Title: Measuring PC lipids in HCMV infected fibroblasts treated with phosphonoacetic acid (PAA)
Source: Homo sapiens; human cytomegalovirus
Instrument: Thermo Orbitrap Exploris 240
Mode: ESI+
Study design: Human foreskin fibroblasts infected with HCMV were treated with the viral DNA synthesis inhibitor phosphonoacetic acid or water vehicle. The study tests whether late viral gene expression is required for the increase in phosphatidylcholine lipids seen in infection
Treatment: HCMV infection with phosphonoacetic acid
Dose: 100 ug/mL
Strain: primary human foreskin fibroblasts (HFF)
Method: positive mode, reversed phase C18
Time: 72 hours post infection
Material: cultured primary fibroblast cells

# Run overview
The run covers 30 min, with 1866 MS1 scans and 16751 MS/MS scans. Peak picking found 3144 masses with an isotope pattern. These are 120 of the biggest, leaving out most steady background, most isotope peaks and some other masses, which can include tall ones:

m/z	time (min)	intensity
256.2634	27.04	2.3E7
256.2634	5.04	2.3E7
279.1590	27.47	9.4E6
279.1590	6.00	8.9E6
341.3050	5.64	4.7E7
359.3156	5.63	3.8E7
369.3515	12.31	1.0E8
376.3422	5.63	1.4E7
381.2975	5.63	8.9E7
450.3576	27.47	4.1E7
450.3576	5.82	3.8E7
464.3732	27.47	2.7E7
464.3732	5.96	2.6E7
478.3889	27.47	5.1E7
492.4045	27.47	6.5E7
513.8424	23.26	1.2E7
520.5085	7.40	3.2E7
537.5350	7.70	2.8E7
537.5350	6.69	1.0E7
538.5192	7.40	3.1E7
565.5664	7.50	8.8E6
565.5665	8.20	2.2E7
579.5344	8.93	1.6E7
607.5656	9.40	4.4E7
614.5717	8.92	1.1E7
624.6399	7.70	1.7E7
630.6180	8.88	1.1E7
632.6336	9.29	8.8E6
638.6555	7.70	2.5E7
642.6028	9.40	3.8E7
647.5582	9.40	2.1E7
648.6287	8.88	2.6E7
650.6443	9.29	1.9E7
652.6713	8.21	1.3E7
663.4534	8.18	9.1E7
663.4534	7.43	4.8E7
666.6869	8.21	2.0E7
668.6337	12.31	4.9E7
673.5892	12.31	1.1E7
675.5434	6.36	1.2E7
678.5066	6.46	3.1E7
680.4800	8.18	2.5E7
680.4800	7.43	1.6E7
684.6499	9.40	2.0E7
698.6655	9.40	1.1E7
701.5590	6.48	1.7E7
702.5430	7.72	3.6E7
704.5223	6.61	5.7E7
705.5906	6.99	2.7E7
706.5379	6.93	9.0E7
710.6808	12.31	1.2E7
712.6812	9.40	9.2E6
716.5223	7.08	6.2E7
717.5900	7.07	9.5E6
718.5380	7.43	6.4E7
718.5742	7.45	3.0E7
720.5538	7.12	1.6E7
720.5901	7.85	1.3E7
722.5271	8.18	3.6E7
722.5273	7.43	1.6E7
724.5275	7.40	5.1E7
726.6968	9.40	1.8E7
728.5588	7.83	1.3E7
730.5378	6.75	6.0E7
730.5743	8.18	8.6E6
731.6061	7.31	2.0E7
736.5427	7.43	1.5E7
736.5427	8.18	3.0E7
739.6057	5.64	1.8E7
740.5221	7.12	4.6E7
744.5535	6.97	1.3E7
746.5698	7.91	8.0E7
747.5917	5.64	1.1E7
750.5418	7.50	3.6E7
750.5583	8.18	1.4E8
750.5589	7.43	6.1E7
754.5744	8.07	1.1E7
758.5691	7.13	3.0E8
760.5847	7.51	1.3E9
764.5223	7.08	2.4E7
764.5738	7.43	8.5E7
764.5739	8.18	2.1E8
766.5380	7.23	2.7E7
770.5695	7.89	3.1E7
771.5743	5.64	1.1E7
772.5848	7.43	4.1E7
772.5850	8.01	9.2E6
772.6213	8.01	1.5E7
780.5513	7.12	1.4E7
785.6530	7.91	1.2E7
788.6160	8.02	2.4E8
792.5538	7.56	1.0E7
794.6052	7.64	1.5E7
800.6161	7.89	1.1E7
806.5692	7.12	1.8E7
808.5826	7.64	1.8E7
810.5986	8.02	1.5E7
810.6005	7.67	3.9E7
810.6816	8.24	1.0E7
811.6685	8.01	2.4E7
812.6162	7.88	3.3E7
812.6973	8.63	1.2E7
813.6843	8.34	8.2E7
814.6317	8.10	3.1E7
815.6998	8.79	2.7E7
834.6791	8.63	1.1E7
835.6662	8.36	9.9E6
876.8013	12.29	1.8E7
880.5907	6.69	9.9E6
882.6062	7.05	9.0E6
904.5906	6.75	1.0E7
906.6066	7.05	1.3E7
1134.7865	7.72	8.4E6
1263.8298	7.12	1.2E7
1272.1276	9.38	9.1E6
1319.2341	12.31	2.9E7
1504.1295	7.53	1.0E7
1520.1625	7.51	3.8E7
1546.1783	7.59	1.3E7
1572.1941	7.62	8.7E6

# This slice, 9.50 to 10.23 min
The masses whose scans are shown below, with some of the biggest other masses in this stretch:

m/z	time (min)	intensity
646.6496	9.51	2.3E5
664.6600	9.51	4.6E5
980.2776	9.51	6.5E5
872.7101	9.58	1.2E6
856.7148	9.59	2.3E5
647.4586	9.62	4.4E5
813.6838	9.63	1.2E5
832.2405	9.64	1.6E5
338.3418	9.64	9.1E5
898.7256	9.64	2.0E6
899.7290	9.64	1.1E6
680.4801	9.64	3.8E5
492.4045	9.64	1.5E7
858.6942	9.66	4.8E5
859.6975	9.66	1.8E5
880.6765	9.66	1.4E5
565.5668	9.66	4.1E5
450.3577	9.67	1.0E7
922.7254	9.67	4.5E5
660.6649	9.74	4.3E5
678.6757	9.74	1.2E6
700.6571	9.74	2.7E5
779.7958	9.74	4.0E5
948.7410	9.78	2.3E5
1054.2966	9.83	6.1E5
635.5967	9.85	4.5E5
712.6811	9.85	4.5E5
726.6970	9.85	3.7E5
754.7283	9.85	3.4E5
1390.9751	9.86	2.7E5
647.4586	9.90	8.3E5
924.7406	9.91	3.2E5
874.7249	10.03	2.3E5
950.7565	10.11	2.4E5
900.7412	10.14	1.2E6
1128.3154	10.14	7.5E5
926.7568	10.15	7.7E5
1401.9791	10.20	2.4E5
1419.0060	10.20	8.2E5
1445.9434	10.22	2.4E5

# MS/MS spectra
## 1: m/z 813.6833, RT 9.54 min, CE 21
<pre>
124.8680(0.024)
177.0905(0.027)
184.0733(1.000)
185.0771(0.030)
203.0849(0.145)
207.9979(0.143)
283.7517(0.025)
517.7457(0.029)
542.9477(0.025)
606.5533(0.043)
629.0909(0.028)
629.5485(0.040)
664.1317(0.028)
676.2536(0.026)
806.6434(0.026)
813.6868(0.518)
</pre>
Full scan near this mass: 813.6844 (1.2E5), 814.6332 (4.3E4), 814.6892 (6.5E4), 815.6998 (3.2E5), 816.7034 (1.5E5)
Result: SM 42:2;O2, C47H93N2O6P, [M+H]+; sphingomyelin by its class-specific fragments.
Assigned peaks:
184.0733 C5H15NO4P+
203.0849 C16H11+
813.6868 C47H94N2O6P+ (precursor)

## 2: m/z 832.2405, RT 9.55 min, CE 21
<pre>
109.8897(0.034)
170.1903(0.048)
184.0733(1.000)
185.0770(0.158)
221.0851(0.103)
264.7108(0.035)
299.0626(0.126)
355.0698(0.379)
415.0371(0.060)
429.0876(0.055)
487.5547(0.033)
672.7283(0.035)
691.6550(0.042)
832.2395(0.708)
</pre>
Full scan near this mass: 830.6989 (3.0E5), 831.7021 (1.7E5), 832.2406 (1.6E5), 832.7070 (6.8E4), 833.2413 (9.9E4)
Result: Reads as siloxane background ion. The spectrum may be mixed.

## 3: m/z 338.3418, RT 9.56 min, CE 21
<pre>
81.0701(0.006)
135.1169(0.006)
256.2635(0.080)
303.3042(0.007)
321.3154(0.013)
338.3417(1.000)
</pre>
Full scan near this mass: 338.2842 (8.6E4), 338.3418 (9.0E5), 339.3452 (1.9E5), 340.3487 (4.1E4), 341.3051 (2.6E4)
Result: Tentatively the lipid FA 22:1 amide (C22H43NO, [M+H]+).
Assigned peaks:
81.0701 C6H9+
135.1169 C10H15+
256.2635 C16H34NO+ loss of C6H10
303.3042 C22H39+ loss of H2O + NH3
321.3154 C22H41O+ loss of NH3
338.3417 C22H44NO+ (precursor)

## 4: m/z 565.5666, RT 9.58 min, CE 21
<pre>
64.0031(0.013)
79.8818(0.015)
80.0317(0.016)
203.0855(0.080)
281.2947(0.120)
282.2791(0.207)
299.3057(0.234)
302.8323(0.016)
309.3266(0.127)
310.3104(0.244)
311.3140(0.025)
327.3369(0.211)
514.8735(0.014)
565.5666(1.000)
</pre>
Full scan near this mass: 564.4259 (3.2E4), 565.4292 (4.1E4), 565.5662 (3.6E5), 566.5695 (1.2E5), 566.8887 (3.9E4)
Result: Composition C36H73N2O2+; not identified further.
Assigned peaks:
281.2947 C18H37N2+
282.2791 C18H36NO+
299.3057 C18H39N2O+
309.3266 C20H41N2+
310.3104 C20H40NO+
327.3369 C20H43N2O+
565.5666 C36H73N2O2+ (precursor)

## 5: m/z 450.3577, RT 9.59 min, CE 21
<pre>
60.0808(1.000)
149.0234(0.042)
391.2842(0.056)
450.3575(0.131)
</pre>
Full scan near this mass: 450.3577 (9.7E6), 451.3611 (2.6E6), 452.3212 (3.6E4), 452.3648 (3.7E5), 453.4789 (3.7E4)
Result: Composition C27H48NO4+; not identified further.
Assigned peaks:
60.0808 C3H10N+
149.0234 C8H5O3+
391.2842 C24H39O4+ loss of C3H9N
450.3575 C27H48NO4+ (precursor)

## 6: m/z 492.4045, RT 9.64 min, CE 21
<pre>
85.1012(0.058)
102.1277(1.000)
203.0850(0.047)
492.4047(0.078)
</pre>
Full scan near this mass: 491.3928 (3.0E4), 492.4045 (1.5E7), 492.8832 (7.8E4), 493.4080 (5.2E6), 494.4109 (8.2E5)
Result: Ion formula probably C30H54NO4+.
Assigned peaks:
85.1012 C6H13+
492.4047 C30H54NO4+ (precursor)

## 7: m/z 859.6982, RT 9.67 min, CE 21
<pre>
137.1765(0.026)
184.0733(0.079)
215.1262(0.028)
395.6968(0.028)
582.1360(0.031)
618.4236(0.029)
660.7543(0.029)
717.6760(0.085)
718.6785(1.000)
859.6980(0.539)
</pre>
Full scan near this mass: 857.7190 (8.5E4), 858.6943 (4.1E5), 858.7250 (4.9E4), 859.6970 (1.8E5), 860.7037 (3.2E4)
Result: Composition C49H97NO8P+; not identified further. What was isolated is the M+1 isotope of that ion.

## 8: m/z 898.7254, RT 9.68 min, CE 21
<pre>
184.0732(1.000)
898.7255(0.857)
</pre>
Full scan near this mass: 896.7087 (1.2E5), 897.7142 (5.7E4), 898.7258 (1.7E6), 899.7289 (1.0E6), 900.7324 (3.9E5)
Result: Probably PC 44:2, C52H100NO8P, as [M+H]+.
Assigned peaks:
184.0732 C5H15NO4P+
898.7255 C52H101NO8P+ (precursor)

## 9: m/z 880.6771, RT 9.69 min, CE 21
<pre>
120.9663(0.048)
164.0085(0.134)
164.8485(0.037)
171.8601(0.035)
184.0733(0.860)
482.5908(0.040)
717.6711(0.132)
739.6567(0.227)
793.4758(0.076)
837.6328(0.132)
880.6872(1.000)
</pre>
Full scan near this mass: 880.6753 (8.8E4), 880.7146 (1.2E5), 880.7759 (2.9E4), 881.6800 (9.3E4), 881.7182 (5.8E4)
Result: Ion formula probably C49H96NNaO8P+. The spectrum may be mixed.
Assigned peaks:
164.0085 C2H8NNaO4P+
717.6711 C45H90NaO4+
739.6567 C47H88NaO4+
837.6328 C47H91NaO8P+ loss of C2H5N

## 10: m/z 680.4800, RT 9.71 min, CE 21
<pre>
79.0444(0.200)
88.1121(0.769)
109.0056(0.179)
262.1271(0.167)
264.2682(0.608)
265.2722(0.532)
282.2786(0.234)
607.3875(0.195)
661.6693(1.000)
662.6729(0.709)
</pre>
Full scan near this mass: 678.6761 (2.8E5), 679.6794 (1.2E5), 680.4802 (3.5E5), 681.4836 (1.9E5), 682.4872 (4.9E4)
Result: Ion formula probably C42H67NO4P+. This scan alone may not settle the call. Much of the strong signal is not assigned to this ion.

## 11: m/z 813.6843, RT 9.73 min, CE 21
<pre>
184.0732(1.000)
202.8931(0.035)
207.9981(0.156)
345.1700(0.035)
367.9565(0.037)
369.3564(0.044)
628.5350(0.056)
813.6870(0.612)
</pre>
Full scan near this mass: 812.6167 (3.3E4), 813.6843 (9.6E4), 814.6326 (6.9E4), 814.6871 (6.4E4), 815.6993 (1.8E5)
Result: sphingomyelin; SM 42:2;O2; C47H93N2O6P; [M+H]+.
Assigned peaks:
184.0732 C5H15NO4P+
813.6870 C47H94N2O6P+ (precursor)

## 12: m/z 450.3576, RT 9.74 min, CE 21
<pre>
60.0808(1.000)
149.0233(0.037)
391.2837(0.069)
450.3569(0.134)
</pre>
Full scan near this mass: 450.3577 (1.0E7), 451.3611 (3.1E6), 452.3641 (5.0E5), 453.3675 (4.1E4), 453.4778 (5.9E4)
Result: Composition C27H48NO4+; not identified further.
Assigned peaks:
60.0808 C3H10N+
391.2837 C24H39O4+ loss of C3H9N
450.3569 C27H48NO4+ (precursor)

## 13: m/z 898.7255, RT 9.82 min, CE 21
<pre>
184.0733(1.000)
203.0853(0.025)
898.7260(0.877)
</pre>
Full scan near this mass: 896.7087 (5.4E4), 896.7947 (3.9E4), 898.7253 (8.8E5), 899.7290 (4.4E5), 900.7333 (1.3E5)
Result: C52H101NO8P+; most likely C52H100NO8P as [M+H]+. No structure assigned.
Assigned peaks:
184.0733 C5H15NO4P+
898.7260 C52H101NO8P+ (precursor)

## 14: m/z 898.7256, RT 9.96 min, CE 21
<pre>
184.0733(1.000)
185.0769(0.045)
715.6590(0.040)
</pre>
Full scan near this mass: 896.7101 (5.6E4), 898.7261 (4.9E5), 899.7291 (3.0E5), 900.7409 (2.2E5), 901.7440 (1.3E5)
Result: PC 44:2, C52H100NO8P, [M+H]+; phosphatidylcholine by its class-specific fragments.
Assigned peaks:
184.0733 C5H15NO4P+
715.6590 C47H87O4+

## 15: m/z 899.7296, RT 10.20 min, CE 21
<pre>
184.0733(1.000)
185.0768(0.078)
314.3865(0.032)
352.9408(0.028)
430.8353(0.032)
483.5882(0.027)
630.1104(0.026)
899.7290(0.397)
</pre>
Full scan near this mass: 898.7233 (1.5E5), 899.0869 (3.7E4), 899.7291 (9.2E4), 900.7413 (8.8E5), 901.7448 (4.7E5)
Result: Probably PC 44:2, C52H100NO8P, as [M+H]+. What was isolated is the M+1 isotope of that ion.

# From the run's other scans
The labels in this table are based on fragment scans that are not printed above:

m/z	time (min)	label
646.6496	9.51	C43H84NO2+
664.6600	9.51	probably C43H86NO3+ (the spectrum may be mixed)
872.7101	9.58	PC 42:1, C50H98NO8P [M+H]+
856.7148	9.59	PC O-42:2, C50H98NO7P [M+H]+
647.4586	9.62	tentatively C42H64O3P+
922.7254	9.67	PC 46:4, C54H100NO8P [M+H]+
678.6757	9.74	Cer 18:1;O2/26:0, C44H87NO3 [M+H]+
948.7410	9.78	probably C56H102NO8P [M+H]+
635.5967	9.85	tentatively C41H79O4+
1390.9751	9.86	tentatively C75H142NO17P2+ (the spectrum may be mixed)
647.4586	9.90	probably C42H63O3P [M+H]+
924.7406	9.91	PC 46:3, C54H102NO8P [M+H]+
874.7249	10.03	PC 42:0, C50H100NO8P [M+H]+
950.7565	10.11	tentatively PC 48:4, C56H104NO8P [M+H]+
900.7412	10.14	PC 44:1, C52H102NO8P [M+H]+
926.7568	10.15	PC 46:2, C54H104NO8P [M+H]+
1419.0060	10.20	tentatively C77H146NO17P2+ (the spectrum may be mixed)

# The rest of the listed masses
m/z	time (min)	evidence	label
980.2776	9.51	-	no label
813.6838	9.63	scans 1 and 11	SM 42:2;O2, C47H93N2O6P [M+H]+
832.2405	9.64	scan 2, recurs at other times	probably a siloxane background ion (perhaps background, or a peak's tail)
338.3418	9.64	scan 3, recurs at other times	tentatively FA 22:1 amide, C22H43NO [M+H]+, usually a lab contaminant (perhaps background, or a peak's tail)
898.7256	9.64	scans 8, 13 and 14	likely PC 44:2, C52H100NO8P [M+H]+
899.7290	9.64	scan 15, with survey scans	probably an isotope peak of 898.7256
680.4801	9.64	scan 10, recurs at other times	tentatively C42H67NO4P+ (the spectrum may be mixed) (perhaps background, or a peak's tail)
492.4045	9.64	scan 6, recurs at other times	tentatively C30H54NO4+ (perhaps background, or a peak's tail)
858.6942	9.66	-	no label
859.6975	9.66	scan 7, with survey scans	probably an isotope peak of 858.6942
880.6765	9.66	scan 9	tentatively C49H96NNaO8P+ (the spectrum may be mixed)
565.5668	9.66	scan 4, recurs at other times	C36H73N2O2+ (perhaps background, or a peak's tail)
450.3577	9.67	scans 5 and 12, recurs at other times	C27H48NO4+ (perhaps background, or a peak's tail)
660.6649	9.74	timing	probably [M+H-H2O]+ of the molecule that gives 678.6757 (Cer 18:1;O2/26:0)
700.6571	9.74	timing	probably [M+Na]+ of the molecule that gives 678.6757 (Cer 18:1;O2/26:0)
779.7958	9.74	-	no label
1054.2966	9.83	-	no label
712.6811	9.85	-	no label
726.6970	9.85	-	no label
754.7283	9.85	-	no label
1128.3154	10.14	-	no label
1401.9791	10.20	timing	probably [M+H]+ of the molecule that gives 1419.0060 (tentatively C77H142O17P2)
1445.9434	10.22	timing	probably [M+2Na-H]+ of the molecule that gives 1419.0060 (tentatively C77H142O17P2)

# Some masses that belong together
- At 9.74 min, 3 masses probably come from one molecule, Cer 18:1;O2/26:0 (C44H87NO3): 678.6757 [M+H]+, 700.6571 [M+Na]+ and 660.6649 [M+H-H2O]+.
- At 10.20 min, 3 masses probably come from one molecule, C77H142O17P2: 1419.0060 [M+NH4]+, 1401.9791 [M+H]+ and 1445.9434 [M+2Na-H]+.